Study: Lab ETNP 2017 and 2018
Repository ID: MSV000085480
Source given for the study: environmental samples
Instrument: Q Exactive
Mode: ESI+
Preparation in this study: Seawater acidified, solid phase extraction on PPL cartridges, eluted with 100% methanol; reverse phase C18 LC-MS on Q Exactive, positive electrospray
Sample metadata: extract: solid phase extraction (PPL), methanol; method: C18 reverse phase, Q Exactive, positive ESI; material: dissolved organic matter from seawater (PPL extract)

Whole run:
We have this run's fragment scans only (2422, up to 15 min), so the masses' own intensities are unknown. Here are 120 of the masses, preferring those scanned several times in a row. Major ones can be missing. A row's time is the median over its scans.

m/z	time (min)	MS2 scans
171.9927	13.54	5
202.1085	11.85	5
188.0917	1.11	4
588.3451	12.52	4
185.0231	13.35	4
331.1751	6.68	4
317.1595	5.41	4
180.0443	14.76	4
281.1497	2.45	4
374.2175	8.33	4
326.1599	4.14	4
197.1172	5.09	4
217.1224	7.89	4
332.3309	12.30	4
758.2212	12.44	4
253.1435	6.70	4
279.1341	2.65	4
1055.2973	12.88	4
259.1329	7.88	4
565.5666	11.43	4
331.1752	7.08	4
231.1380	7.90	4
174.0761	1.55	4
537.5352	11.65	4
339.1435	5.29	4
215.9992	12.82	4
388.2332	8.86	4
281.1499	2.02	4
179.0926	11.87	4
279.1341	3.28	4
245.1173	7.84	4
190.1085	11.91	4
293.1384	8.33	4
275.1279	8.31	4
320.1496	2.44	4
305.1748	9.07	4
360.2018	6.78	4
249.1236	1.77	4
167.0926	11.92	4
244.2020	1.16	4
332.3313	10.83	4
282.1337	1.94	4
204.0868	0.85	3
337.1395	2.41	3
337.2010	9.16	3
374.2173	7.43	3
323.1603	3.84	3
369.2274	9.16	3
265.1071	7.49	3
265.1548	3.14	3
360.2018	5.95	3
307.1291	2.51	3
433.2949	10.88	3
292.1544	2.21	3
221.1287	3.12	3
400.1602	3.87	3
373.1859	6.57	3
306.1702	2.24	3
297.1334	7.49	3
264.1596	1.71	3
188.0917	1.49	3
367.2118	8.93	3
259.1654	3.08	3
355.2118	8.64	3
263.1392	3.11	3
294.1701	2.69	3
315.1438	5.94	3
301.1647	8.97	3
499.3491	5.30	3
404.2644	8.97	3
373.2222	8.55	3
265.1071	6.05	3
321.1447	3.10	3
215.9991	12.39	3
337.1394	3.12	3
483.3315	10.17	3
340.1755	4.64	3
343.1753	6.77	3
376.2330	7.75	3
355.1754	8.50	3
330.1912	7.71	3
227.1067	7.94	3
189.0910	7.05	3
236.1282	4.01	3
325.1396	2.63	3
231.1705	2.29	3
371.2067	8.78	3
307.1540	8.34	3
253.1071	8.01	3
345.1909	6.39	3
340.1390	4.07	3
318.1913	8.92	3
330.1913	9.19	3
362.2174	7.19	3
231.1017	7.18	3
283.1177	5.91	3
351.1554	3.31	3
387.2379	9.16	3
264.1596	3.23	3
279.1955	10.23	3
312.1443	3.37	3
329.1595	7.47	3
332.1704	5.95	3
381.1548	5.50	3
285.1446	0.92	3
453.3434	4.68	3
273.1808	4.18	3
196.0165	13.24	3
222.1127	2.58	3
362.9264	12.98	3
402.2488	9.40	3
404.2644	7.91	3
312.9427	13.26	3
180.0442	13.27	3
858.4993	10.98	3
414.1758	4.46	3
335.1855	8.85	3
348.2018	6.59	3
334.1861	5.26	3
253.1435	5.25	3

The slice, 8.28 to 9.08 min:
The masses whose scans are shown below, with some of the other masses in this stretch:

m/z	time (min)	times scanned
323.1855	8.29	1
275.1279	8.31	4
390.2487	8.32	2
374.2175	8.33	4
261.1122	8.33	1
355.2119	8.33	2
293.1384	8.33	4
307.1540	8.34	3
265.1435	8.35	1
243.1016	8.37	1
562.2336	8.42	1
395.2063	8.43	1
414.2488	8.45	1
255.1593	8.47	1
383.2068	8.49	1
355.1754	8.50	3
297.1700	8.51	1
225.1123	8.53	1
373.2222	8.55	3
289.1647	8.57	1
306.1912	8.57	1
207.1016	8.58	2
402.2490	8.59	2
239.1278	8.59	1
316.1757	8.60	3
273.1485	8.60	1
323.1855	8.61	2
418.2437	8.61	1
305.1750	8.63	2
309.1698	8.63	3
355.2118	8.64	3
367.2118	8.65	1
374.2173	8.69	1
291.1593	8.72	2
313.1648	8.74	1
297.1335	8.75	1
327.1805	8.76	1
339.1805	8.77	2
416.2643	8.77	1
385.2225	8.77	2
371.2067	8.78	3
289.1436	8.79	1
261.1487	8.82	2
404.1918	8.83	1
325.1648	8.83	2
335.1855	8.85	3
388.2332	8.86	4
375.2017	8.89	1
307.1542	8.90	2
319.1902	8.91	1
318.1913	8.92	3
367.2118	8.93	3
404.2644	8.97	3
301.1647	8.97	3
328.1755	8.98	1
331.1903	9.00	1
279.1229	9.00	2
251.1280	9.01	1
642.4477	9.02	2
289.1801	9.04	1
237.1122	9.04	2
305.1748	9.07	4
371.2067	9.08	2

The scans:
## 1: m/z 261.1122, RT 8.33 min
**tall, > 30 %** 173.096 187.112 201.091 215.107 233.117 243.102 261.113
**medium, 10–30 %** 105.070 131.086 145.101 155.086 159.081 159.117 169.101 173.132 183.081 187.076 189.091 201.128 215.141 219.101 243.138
The ion is C15H17O4+.
Annotated peaks:
  105.070 = C8H9+
  131.086 = C10H11+
  145.101 = C11H13+
  155.086 = C12H11+
  159.081 = C11H11O+
  159.117 = C12H15+
  169.101 = C13H13+ (C2H4O4 lost)
  173.096 = C12H13O+ (C3H4O3 lost)
  173.132 = C13H17+ (C2O4 lost)
  183.081 = C13H11O+ (C2H6O3 lost)
  187.076 = C12H11O2+ (C3H6O2 lost)
  187.112 = C13H15O+ (C2H2O3 lost)
  189.091 = C12H13O2+ (C3H4O2 lost)
  201.091 = C13H13O2+ (C2H4O2 lost)
  215.107 = C14H15O2+ (CH2O2 lost)
  219.101 = C13H15O3+ (C2H2O lost)
  233.117 = C14H17O3+ (CO lost)
  243.102 = C15H15O3+ (H2O lost)
  261.113 = C15H17O4+ (precursor)

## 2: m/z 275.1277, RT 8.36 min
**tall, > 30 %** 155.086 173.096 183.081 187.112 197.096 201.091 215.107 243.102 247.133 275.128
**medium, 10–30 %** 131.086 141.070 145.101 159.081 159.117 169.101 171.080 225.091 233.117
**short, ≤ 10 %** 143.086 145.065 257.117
The ion is C16H19O4+.
Annotated peaks:
  131.086 = C10H11+
  141.070 = C11H9+
  143.086 = C11H11+
  145.065 = C10H9O+
  145.101 = C11H13+
  155.086 = C12H11+
  159.081 = C11H11O+
  159.117 = C12H15+
  169.101 = C13H13+
  171.080 = C12H11O+
  173.096 = C12H13O+
  183.081 = C13H11O+ (C3H8O3 lost)
  187.112 = C13H15O+ (C3H4O3 lost)
  197.096 = C14H13O+ (C2H6O3 lost)
  201.091 = C13H13O2+ (C3H6O2 lost)
  215.107 = C14H15O2+ (C2H4O2 lost)
  225.091 = C15H13O2+
  233.117 = C14H17O3+ (C2H2O lost)
  243.102 = C15H15O3+ (CH4O lost)
  247.133 = C15H19O3+ (CO lost)
  257.117 = C16H17O3+ (H2O lost)
  275.128 = C16H19O4+ (precursor)

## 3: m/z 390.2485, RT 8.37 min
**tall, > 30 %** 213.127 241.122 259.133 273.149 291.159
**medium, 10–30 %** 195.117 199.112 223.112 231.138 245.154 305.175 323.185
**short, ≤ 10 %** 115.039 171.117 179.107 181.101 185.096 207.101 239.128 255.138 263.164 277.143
Likely formula C19H32O7 ([M+NH4]+, ion C19H36NO7+).
Annotated peaks:
  115.039 = C5H7O3+
  171.117 = C13H15+
  179.107 = C11H15O2+
  181.101 = C14H13+
  185.096 = C13H13O+
  195.117 = C15H15+
  199.112 = C14H15O+
  207.101 = C12H15O3+
  213.127 = C15H17O+
  245.154 = C16H21O2+
  259.133 = C16H19O3+
  263.164 = C16H23O3+
  273.149 = C17H21O3+
  277.143 = C16H21O4+
  291.159 = C17H23O4+
  305.175 = C18H25O4+
  323.185 = C18H27O5+

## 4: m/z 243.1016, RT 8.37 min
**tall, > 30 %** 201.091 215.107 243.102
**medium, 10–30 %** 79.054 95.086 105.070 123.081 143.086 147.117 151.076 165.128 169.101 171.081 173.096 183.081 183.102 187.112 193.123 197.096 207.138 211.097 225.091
The ion is C15H15O3+.
Annotated peaks:
  79.054 = C6H7+
  95.086 = C7H11+
  105.070 = C8H9+
  123.081 = C8H11O+
  143.086 = C11H11+
  151.076 = C9H11O2+ (C6H4O lost)
  169.101 = C13H13+ (C2H2O3 lost)
  171.081 = C12H11O+ (C3H4O2 lost)
  173.096 = C12H13O+ (C3H2O2 lost)
  183.081 = C13H11O+ (C2H4O2 lost)
  187.112 = C13H15O+ (C2O2 lost)
  197.096 = C14H13O+ (CH2O2 lost)
  201.091 = C13H13O2+ (C2H2O lost)
  215.107 = C14H15O2+ (CO lost)
  225.091 = C15H13O2+ (H2O lost)
  243.102 = C15H15O3+ (precursor)

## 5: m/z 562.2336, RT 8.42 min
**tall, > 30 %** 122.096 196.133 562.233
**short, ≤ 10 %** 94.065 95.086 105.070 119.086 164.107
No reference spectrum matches. Candidate ion formulas, none certain: C21H40NO16+ 0.82; C34H32N3O5+ 0.15. Assuming C21H40NO16+: fragment formulas: 196.133 C11H18NO2+, 164.107 C10H14NO+, 122.096 C8H12N+, 94.065 C6H8N+.

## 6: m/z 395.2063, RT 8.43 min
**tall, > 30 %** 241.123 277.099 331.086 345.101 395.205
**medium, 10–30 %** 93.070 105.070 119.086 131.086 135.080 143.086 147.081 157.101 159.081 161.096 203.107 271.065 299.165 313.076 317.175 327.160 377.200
Likely formula C21H30O7 ([M+H]+, ion C21H31O7+). This scan alone may not settle the call.
Annotated peaks:
  93.070 = C7H9+
  105.070 = C8H9+
  119.086 = C9H11+
  131.086 = C10H11+
  135.080 = C9H11O+
  143.086 = C11H11+
  147.081 = C10H11O+
  157.101 = C12H13+
  159.081 = C11H11O+
  161.096 = C11H13O+
  203.107 = C13H15O2+
  299.165 = C19H23O3+
  317.175 = C19H25O4+ (C2H6O3 lost)
  327.160 = C20H23O4+
  395.205 = C21H31O7+ (precursor)

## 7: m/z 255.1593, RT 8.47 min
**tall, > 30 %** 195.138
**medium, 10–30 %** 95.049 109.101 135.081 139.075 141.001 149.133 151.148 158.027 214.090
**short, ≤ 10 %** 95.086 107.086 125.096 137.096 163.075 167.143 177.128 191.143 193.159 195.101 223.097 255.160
Likely formula C14H22O4 ([M+H]+, ion C14H23O4+).
Annotated peaks:
  95.049 = C6H7O+
  95.086 = C7H11+
  107.086 = C8H11+
  109.101 = C8H13+
  125.096 = C8H13O+
  135.081 = C9H11O+
  137.096 = C9H13O+
  139.075 = C8H11O2+
  149.133 = C11H17+
  151.148 = C11H19+
  167.143 = C11H19O+ (C3H4O3 lost)
  191.143 = C13H19O+ (CH2O2 + H2O lost)
  195.101 = C11H15O3+ (C3H8O lost)
  195.138 = C12H19O2+ (C2H4O2 lost)
  255.160 = C14H23O4+ (precursor)

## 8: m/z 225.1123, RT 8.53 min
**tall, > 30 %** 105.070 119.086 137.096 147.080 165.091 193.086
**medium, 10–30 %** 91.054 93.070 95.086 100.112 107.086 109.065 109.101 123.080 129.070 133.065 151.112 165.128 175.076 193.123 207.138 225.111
The ion is C12H17O4+.
Annotated peaks:
  91.054 = C7H7+
  93.070 = C7H9+
  95.086 = C7H11+
  105.070 = C8H9+
  107.086 = C8H11+
  109.065 = C7H9O+
  109.101 = C8H13+
  119.086 = C9H11+
  123.080 = C8H11O+
  129.070 = C10H9+
  133.065 = C9H9O+ (C3H8O3 lost)
  137.096 = C9H13O+ (C3H4O3 lost)
  147.080 = C10H11O+ (C2H6O3 lost)
  151.112 = C10H15O+ (C2H2O3 lost)
  165.091 = C10H13O2+ (C2H4O2 lost)
  175.076 = C11H11O2+
  193.086 = C11H13O3+ (CH4O lost)
  225.111 = C12H17O4+ (precursor)

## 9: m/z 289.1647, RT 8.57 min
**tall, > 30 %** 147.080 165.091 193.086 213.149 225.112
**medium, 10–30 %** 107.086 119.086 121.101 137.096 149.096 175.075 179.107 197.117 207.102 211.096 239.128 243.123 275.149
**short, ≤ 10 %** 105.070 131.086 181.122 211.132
[M+H]+ of C14H24O6; a weak lead is trimethyl octane-1,1,8-tricarboxylate, COC(=O)CCCCCCCC(C(=O)OC)C(=O)OC or something close to it. Class: Fatty Acyls.
Annotated peaks:
  105.070 = C8H9+
  107.086 = C8H11+
  119.086 = C9H11+
  121.101 = C9H13+
  131.086 = C10H11+
  137.096 = C9H13O+
  147.080 = C10H11O+
  149.096 = C10H13O+
  175.075 = C11H11O2+
  179.107 = C11H15O2+
  181.122 = C11H17O2+
  193.086 = C11H13O3+
  197.117 = C11H17O3+ (C3H8O3 lost)
  207.102 = C12H15O3+
  211.096 = C11H15O4+
  211.132 = C12H19O3+ (C2H6O3 lost)
  213.149 = C12H21O3+ (C2H4O3 lost)
  225.112 = C12H17O4+
  239.128 = C13H19O4+
  243.123 = C12H19O5+ (C2H6O lost)
  275.149 = C13H23O6+ (CH2 lost)
Ranked candidates for C14H24O6 [M+H]+:
  0.13 trimethyl octane-1,1,8-tricarboxylate, COC(=O)CCCCCCCC(C(=O)OC)C(=O)OC
  0.87 none of these

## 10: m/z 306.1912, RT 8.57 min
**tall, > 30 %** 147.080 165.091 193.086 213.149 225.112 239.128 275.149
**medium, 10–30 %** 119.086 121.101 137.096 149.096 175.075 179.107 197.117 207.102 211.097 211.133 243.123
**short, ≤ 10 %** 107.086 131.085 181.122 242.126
Elutes with scan 9, and together they fit one molecule, C14H24O6, as [M+H]+ there and [M+NH4]+ here. That would make the ion C14H28NO6+.
Annotated peaks:
  107.086 = C8H11+
  119.086 = C9H11+
  121.101 = C9H13+
  131.085 = C10H11+
  137.096 = C9H13O+
  147.080 = C10H11O+
  149.096 = C10H13O+
  165.091 = C10H13O2+
  175.075 = C11H11O2+
  179.107 = C11H15O2+
  181.122 = C11H17O2+
  193.086 = C11H13O3+
  197.117 = C11H17O3+
  207.102 = C12H15O3+
  211.097 = C11H15O4+
  211.133 = C12H19O3+
  213.149 = C12H21O3+ (C2H7NO3 lost)
  225.112 = C12H17O4+
  239.128 = C13H19O4+
  243.123 = C12H19O5+
  275.149 = C13H23O6+ (CH5N lost)

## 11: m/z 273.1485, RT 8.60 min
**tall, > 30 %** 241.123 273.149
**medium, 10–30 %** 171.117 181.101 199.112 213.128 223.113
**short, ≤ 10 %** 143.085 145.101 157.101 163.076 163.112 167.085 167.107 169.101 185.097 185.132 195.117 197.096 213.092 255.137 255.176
The ion is C17H21O3+.
Annotated peaks:
  143.085 = C11H11+
  145.101 = C11H13+
  157.101 = C12H13+
  163.076 = C10H11O2+
  163.112 = C11H15O+
  167.085 = C13H11+
  167.107 = C10H15O2+
  169.101 = C13H13+
  171.117 = C13H15+
  181.101 = C14H13+ (C3H8O3 lost)
  185.097 = C13H13O+ (C4H8O2 lost)
  185.132 = C14H17+ (C3H4O3 lost)
  195.117 = C15H15+ (C2H6O3 lost)
  197.096 = C14H13O+ (C3H8O2 lost)
  199.112 = C14H15O+ (C3H6O2 lost)
  213.092 = C14H13O2+ (C3H8O lost)
  213.128 = C15H17O+ (C2H4O2 lost)
  223.113 = C16H15O+
  241.123 = C16H17O2+ (CH4O lost)
  255.137 = C17H19O2+ (H2O lost)
  273.149 = C17H21O3+ (precursor)

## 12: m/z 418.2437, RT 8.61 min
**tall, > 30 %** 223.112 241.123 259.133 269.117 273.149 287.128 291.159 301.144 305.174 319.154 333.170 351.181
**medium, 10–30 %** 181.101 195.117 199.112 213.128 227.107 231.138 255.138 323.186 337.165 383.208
Likely formula C20H32O8 ([M+NH4]+, ion C20H36NO8+). Class: Carboxylic acids and derivatives.
Annotated peaks:
  181.101 = C14H13+
  195.117 = C15H15+
  199.112 = C14H15O+
  213.128 = C15H17O+
  223.112 = C16H15O+
  227.107 = C15H15O2+
  255.138 = C17H19O2+
  273.149 = C17H21O3+
  287.128 = C17H19O4+
  291.159 = C17H23O4+
  301.144 = C18H21O4+
  305.174 = C18H25O4+
  319.154 = C18H23O5+
  323.186 = C18H27O5+
  333.170 = C19H25O5+
  337.165 = C18H25O6+
  351.181 = C19H27O6+

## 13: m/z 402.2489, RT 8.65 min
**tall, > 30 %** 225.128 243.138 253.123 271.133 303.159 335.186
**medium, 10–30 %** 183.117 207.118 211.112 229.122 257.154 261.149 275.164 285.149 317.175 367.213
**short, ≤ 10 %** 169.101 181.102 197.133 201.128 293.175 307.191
Likely formula C20H32O7 ([M+NH4]+, ion C20H36NO7+).
Annotated peaks:
  169.101 = C13H13+
  181.102 = C14H13+
  183.117 = C14H15+
  197.133 = C15H17+
  201.128 = C14H17O+
  207.118 = C16H15+
  211.112 = C15H15O+
  257.154 = C17H21O2+
  271.133 = C17H19O3+
  275.164 = C17H23O3+
  285.149 = C18H21O3+
  293.175 = C17H25O4+
  303.159 = C18H23O4+
  307.191 = C18H27O4+
  317.175 = C19H25O4+
  335.186 = C19H27O5+
  367.213 = C20H31O6+ (H2O + NH3 lost)

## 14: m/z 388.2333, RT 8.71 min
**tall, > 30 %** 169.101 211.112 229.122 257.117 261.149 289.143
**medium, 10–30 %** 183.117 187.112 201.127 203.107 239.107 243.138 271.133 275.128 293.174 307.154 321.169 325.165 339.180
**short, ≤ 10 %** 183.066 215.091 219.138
Likely formula C19H30O7 ([M+NH4]+, ion C19H34NO7+).
Annotated peaks:
  169.101 = C13H13+
  183.066 = C9H11O4+
  183.117 = C14H15+
  187.112 = C13H15O+
  201.127 = C14H17O+
  203.107 = C13H15O2+
  211.112 = C15H15O+
  215.091 = C10H15O5+
  243.138 = C16H19O2+
  257.117 = C16H17O3+
  261.149 = C16H21O3+
  271.133 = C17H19O3+
  275.128 = C16H19O4+
  289.143 = C17H21O4+
  293.174 = C17H25O4+
  307.154 = C17H23O5+
  321.169 = C18H25O5+
  325.165 = C17H25O6+
  339.180 = C18H27O6+

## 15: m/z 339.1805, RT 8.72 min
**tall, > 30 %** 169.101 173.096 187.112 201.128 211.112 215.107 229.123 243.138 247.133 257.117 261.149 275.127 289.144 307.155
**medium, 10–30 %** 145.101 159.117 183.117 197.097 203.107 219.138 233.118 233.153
The ion is C18H27O6+.
Annotated peaks:
  145.101 = C11H13+
  159.117 = C12H15+
  169.101 = C13H13+
  173.096 = C12H13O+
  183.117 = C14H15+
  187.112 = C13H15O+
  201.128 = C14H17O+
  203.107 = C13H15O2+
  211.112 = C15H15O+
  219.138 = C14H19O2+
  229.123 = C15H17O2+
  233.118 = C14H17O3+
  233.153 = C15H21O2+
  243.138 = C16H19O2+
  247.133 = C15H19O3+ (C3H8O3 lost)
  257.117 = C16H17O3+
  261.149 = C16H21O3+ (C2H6O3 lost)
  275.127 = C16H19O4+
  289.144 = C17H21O4+
  307.155 = C17H23O5+ (CH4O lost)

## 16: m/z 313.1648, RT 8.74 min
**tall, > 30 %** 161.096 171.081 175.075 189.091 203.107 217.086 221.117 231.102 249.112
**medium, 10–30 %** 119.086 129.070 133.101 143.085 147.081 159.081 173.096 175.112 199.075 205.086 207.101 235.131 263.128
Likely formula C16H24O6 ([M+H]+, ion C16H25O6+).
Annotated peaks:
  119.086 = C9H11+
  129.070 = C10H9+
  133.101 = C10H13+
  143.085 = C11H11+
  147.081 = C10H11O+
  159.081 = C11H11O+
  161.096 = C11H13O+
  171.081 = C12H11O+
  175.112 = C12H15O+
  199.075 = C13H11O2+
  203.107 = C13H15O2+
  207.101 = C12H15O3+
  217.086 = C13H13O3+
  221.117 = C13H17O3+ (C3H8O3 lost)
  231.102 = C14H15O3+
  249.112 = C14H17O4+
  263.128 = C15H19O4+

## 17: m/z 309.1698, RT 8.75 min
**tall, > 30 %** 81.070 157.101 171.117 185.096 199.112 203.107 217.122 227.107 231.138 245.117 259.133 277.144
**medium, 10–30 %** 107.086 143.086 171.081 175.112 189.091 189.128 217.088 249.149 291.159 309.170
The ion is C17H25O5+.
Annotated peaks:
  81.070 = C6H9+
  107.086 = C8H11+
  143.086 = C11H11+
  157.101 = C12H13+
  171.117 = C13H15+
  175.112 = C12H15O+
  189.091 = C12H13O2+
  189.128 = C13H17O+
  199.112 = C14H15O+
  203.107 = C13H15O2+
  217.122 = C14H17O2+ (C3H8O3 lost)
  227.107 = C15H15O2+
  231.138 = C15H19O2+ (C2H6O3 lost)
  245.117 = C15H17O3+
  249.149 = C15H21O3+ (C2H4O2 lost)
  259.133 = C16H19O3+
  277.144 = C16H21O4+ (CH4O lost)
  291.159 = C17H23O4+ (H2O lost)
  309.170 = C17H25O5+ (precursor)

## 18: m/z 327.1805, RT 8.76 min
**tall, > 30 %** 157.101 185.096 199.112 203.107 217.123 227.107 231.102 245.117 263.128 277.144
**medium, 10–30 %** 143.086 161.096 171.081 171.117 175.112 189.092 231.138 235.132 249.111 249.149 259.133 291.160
Likely formula C17H26O6 ([M+H]+, ion C17H27O6+).
Annotated peaks:
  143.086 = C11H11+
  157.101 = C12H13+
  161.096 = C11H13O+
  171.081 = C12H11O+
  171.117 = C13H15+
  175.112 = C12H15O+
  199.112 = C14H15O+
  217.123 = C14H17O2+
  227.107 = C15H15O2+
  231.102 = C14H15O3+
  231.138 = C15H19O2+
  245.117 = C15H17O3+
  249.149 = C15H21O3+ (C2H6O3 lost)
  259.133 = C16H19O3+
  263.128 = C15H19O4+
  277.144 = C16H21O4+
  291.160 = C17H23O4+ (2 H2O lost)

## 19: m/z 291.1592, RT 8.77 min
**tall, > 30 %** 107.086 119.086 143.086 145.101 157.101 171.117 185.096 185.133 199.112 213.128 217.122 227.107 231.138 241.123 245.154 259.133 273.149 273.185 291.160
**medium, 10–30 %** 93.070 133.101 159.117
The ion is C17H23O4+.
Annotated peaks:
  93.070 = C7H9+
  107.086 = C8H11+
  119.086 = C9H11+
  133.101 = C10H13+
  143.086 = C11H11+
  145.101 = C11H13+
  157.101 = C12H13+
  159.117 = C12H15+
  171.117 = C13H15+
  185.096 = C13H13O+
  185.133 = C14H17+
  199.112 = C14H15O+ (C3H8O3 lost)
  213.128 = C15H17O+ (C2H6O3 lost)
  217.122 = C14H17O2+ (C3H6O2 lost)
  227.107 = C15H15O2+
  231.138 = C15H19O2+ (C2H4O2 lost)
  241.123 = C16H17O2+
  245.154 = C16H21O2+ (CH2O2 lost)
  259.133 = C16H19O3+ (CH4O lost)
  273.149 = C17H21O3+ (H2O lost)
  291.160 = C17H23O4+ (precursor)

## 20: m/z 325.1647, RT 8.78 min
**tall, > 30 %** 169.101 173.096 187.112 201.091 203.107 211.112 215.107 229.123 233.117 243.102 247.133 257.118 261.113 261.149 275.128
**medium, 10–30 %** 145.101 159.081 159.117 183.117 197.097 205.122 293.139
The ion is C17H25O6+.
Annotated peaks:
  145.101 = C11H13+
  159.081 = C11H11O+
  159.117 = C12H15+
  169.101 = C13H13+
  173.096 = C12H13O+
  183.117 = C14H15+
  187.112 = C13H15O+
  197.097 = C14H13O+
  203.107 = C13H15O2+
  205.122 = C13H17O2+
  211.112 = C15H15O+
  215.107 = C14H15O2+
  229.123 = C15H17O2+
  233.117 = C14H17O3+ (C3H8O3 lost)
  243.102 = C15H15O3+
  247.133 = C15H19O3+ (C2H6O3 lost)
  257.118 = C16H17O3+
  261.113 = C15H17O4+
  261.149 = C16H21O3+ (CH2O2 + H2O lost)
  275.128 = C16H19O4+
  293.139 = C16H21O5+ (CH4O lost)

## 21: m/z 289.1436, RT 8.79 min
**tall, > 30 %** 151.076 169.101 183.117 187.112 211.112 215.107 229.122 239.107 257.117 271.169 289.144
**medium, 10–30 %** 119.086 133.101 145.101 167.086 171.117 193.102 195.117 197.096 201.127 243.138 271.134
The ion is C17H21O4+.
Annotated peaks:
  119.086 = C9H11+
  133.101 = C10H13+
  145.101 = C11H13+
  151.076 = C9H11O2+
  167.086 = C13H11+
  169.101 = C13H13+
  171.117 = C13H15+
  183.117 = C14H15+
  187.112 = C13H15O+
  193.102 = C15H13+
  195.117 = C15H15+ (C2H6O4 lost)
  197.096 = C14H13O+ (C3H8O3 lost)
  201.127 = C14H17O+ (C3H4O3 lost)
  211.112 = C15H15O+ (C2H6O3 lost)
  215.107 = C14H15O2+ (C3H6O2 lost)
  229.122 = C15H17O2+ (C2H4O2 lost)
  239.107 = C16H15O2+
  243.138 = C16H19O2+ (CH2O2 lost)
  257.117 = C16H17O3+ (CH4O lost)
  271.134 = C17H19O3+ (H2O lost)
  289.144 = C17H21O4+ (precursor)

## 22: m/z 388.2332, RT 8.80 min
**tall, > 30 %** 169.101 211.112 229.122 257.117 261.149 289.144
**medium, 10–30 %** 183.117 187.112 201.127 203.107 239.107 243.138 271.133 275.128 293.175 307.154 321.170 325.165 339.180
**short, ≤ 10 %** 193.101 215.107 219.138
Likely formula C19H30O7 ([M+NH4]+, ion C19H34NO7+).
Annotated peaks:
  169.101 = C13H13+
  183.117 = C14H15+
  187.112 = C13H15O+
  193.101 = C15H13+
  201.127 = C14H17O+
  203.107 = C13H15O2+
  211.112 = C15H15O+
  243.138 = C16H19O2+
  257.117 = C16H17O3+
  261.149 = C16H21O3+
  271.133 = C17H19O3+
  275.128 = C16H19O4+
  289.144 = C17H21O4+
  293.175 = C17H25O4+
  307.154 = C17H23O5+
  321.170 = C18H25O5+
  325.165 = C17H25O6+
  339.180 = C18H27O6+

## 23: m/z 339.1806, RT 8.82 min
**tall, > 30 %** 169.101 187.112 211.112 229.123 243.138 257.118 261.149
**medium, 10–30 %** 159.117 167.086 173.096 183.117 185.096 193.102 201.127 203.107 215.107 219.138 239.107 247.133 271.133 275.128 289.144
The ion is C18H27O6+.
Annotated peaks:
  159.117 = C12H15+
  167.086 = C13H11+
  169.101 = C13H13+
  173.096 = C12H13O+
  183.117 = C14H15+
  185.096 = C13H13O+
  187.112 = C13H15O+
  193.102 = C15H13+
  201.127 = C14H17O+
  203.107 = C13H15O2+
  211.112 = C15H15O+
  219.138 = C14H19O2+
  229.123 = C15H17O2+
  239.107 = C16H15O2+
  243.138 = C16H19O2+
  247.133 = C15H19O3+ (C3H8O3 lost)
  257.118 = C16H17O3+
  261.149 = C16H21O3+ (C2H6O3 lost)
  271.133 = C17H19O3+
  275.128 = C16H19O4+
  289.144 = C17H21O4+

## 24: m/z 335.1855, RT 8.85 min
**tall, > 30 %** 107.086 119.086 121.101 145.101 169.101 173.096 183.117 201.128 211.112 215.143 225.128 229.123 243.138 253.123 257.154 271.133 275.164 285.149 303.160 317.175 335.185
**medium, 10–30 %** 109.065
The ion is C19H27O5+.
Annotated peaks:
  107.086 = C8H11+
  109.065 = C7H9O+
  119.086 = C9H11+
  121.101 = C9H13+
  145.101 = C11H13+
  169.101 = C13H13+
  173.096 = C12H13O+
  183.117 = C14H15+
  201.128 = C14H17O+
  215.143 = C15H19O+
  225.128 = C16H17O+
  229.123 = C15H17O2+
  243.138 = C16H19O2+ (C3H8O3 lost)
  253.123 = C17H17O2+
  257.154 = C17H21O2+ (C2H6O3 lost)
  271.133 = C17H19O3+
  275.164 = C17H23O3+ (C2H4O2 lost)
  285.149 = C18H21O3+
  303.160 = C18H23O4+ (CH4O lost)
  317.175 = C19H25O4+ (H2O lost)
  335.185 = C19H27O5+ (precursor)

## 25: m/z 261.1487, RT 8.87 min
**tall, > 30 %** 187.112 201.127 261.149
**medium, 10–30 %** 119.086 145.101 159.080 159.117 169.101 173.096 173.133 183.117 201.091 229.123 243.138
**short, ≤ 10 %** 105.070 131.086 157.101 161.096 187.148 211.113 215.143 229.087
The ion is C16H21O3+.
Annotated peaks:
  105.070 = C8H9+
  119.086 = C9H11+
  131.086 = C10H11+
  145.101 = C11H13+
  157.101 = C12H13+
  159.080 = C11H11O+
  159.117 = C12H15+
  161.096 = C11H13O+
  169.101 = C13H13+ (C3H8O3 lost)
  173.096 = C12H13O+ (C4H8O2 lost)
  173.133 = C13H17+ (C3H4O3 lost)
  183.117 = C14H15+ (C2H6O3 lost)
  187.112 = C13H15O+ (C3H6O2 lost)
  187.148 = C14H19+ (C2H2O3 lost)
  201.091 = C13H13O2+ (C3H8O lost)
  201.127 = C14H17O+ (C2H4O2 lost)
  215.143 = C15H19O+ (CH2O2 lost)
  229.123 = C15H17O2+ (CH4O lost)
  243.138 = C16H19O2+ (H2O lost)
  261.149 = C16H21O3+ (precursor)

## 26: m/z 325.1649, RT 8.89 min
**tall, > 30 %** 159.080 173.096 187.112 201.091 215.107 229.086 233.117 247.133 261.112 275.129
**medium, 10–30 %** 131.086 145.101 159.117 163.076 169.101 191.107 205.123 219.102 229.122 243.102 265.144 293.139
The ion is C17H25O6+.
Annotated peaks:
  131.086 = C10H11+
  145.101 = C11H13+
  159.080 = C11H11O+
  159.117 = C12H15+
  163.076 = C10H11O2+
  169.101 = C13H13+
  173.096 = C12H13O+
  187.112 = C13H15O+
  191.107 = C12H15O2+
  205.123 = C13H17O2+
  215.107 = C14H15O2+
  219.102 = C13H15O3+
  229.086 = C14H13O3+
  229.122 = C15H17O2+
  233.117 = C14H17O3+ (C3H8O3 lost)
  243.102 = C15H15O3+
  247.133 = C15H19O3+ (C2H6O3 lost)
  261.112 = C15H17O4+
  265.144 = C15H21O4+ (C2H4O2 lost)
  275.129 = C16H19O4+
  293.139 = C16H21O5+ (CH4O lost)

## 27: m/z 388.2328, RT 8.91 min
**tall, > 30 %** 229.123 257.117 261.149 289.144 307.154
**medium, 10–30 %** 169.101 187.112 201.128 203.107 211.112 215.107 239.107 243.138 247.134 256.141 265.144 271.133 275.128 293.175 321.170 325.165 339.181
Likely formula C19H30O7 ([M+NH4]+, ion C19H34NO7+).
Annotated peaks:
  169.101 = C13H13+
  187.112 = C13H15O+
  201.128 = C14H17O+
  203.107 = C13H15O2+
  211.112 = C15H15O+
  243.138 = C16H19O2+
  257.117 = C16H17O3+
  261.149 = C16H21O3+
  271.133 = C17H19O3+
  275.128 = C16H19O4+
  289.144 = C17H21O4+
  293.175 = C17H25O4+
  307.154 = C17H23O5+
  321.170 = C18H25O5+
  325.165 = C17H25O6+
  339.181 = C18H27O6+

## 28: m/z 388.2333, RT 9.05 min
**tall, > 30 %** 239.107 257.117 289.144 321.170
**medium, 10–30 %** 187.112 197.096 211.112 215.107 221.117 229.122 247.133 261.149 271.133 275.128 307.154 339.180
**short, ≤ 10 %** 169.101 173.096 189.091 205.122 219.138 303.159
Likely formula C19H30O7 ([M+NH4]+, ion C19H34NO7+).
Annotated peaks:
  169.101 = C13H13+
  173.096 = C12H13O+
  187.112 = C13H15O+
  189.091 = C12H13O2+
  197.096 = C14H13O+
  205.122 = C13H17O2+
  211.112 = C15H15O+
  257.117 = C16H17O3+
  261.149 = C16H21O3+
  271.133 = C17H19O3+
  275.128 = C16H19O4+
  289.144 = C17H21O4+
  303.159 = C18H23O4+
  307.154 = C17H23O5+
  321.170 = C18H25O5+
  339.180 = C18H27O6+

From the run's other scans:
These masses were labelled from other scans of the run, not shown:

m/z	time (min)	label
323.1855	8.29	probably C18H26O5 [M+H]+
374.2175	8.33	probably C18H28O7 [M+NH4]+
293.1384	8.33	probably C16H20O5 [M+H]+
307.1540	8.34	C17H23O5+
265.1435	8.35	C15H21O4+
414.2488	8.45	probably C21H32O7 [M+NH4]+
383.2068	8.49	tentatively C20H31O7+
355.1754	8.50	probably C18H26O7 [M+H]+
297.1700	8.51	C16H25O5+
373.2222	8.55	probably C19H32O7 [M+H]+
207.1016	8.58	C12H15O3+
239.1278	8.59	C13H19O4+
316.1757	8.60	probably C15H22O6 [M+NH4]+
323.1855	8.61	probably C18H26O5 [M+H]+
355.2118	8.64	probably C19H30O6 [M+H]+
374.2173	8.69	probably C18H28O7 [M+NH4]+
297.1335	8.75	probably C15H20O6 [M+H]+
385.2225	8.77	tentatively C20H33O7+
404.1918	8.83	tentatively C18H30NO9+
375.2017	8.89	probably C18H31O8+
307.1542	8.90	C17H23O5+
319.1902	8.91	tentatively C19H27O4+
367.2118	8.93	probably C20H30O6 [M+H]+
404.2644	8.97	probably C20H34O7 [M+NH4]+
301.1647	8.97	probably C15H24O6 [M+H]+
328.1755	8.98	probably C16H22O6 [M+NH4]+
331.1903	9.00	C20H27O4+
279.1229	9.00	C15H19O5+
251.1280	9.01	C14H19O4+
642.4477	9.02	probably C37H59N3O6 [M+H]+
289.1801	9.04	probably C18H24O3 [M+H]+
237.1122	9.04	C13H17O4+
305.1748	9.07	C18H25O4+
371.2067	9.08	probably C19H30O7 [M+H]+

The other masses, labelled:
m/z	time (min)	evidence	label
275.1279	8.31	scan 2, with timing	probably [M+H-H2O]+ of the molecule that gives 293.1384 (C16H20O5)
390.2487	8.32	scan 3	probably C19H32O7 [M+NH4]+
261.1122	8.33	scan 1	C15H17O4+
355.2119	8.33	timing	probably [M+H-H2O]+ of the molecule that gives 390.2487 (C19H32O7)
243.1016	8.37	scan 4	C15H15O3+
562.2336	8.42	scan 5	unknown
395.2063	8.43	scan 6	probably C21H30O7 [M+H]+
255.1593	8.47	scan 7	probably C14H22O4 [M+H]+
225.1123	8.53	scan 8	C12H17O4+
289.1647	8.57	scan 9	tentatively trimethyl octane-1,1,8-tricarboxylate or an isomer, C14H24O6 [M+H]+, usually a lab contaminant
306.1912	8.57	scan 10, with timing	probably [M+NH4]+ of the molecule that gives 289.1647 (tentatively trimethyl octane-1,1,8-tricarboxylate or an isomer), usually a lab contaminant
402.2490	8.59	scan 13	probably C20H32O7 [M+NH4]+
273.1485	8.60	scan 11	C17H21O3+
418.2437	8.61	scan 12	probably C20H32O8 [M+NH4]+
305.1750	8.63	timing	probably [M+H-H2O]+ of the molecule that gives 323.1855 (C18H26O5)
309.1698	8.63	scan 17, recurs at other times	C17H25O5+ (perhaps background, or a peak's tail)
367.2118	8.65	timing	probably [M+H-H2O]+ of the molecule that gives 402.2490 (C20H32O7)
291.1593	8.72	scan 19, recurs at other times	C17H23O4+ (perhaps background, or a peak's tail)
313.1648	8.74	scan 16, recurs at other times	probably C16H24O6 [M+H]+ (perhaps background, or a peak's tail)
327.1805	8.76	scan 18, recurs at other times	probably C17H26O6 [M+H]+ (perhaps background, or a peak's tail)
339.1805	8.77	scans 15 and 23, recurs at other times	C18H27O6+ (perhaps background, or a peak's tail)
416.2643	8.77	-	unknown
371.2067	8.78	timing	probably [M+H]+ of the molecule that gives 388.2332 (C19H30O7)
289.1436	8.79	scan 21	C17H21O4+
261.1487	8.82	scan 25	C16H21O3+
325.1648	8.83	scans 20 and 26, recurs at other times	C17H25O6+ (perhaps background, or a peak's tail)
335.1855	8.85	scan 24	C19H27O5+
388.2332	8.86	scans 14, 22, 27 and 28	probably C19H30O7 [M+NH4]+
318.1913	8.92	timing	probably [M+NH4]+ of the molecule that gives 301.1647 (C15H24O6)

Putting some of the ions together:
- At 8.32 min, 2 masses probably come from one molecule, C19H32O7: 390.2487 [M+NH4]+ and 355.2119 [M+H-H2O]+.
- At 8.33 min, 2 masses probably come from one molecule, C16H20O5: 293.1384 [M+H]+ and 275.1279 [M+H-H2O]+.
- At 8.57 min, 2 masses probably come from one molecule, tentatively trimethyl octane-1,1,8-tricarboxylate or an isomer (C14H24O6), usually a lab contaminant: 289.1647 [M+H]+ and 306.1912 [M+NH4]+.
- At 8.59 min, 2 masses probably come from one molecule, C20H32O7: 402.2490 [M+NH4]+ and 367.2118 [M+H-H2O]+.
- At 8.61 min, 2 masses probably come from one molecule, C18H26O5: 323.1855 [M+H]+ and 305.1750 [M+H-H2O]+.
- At 8.86 min, 2 masses probably come from one molecule, C19H30O7: 388.2332 [M+NH4]+ and 371.2067 [M+H]+.
- At 8.97 min, 2 masses probably come from one molecule, C15H24O6: 301.1647 [M+H]+ and 318.1913 [M+NH4]+.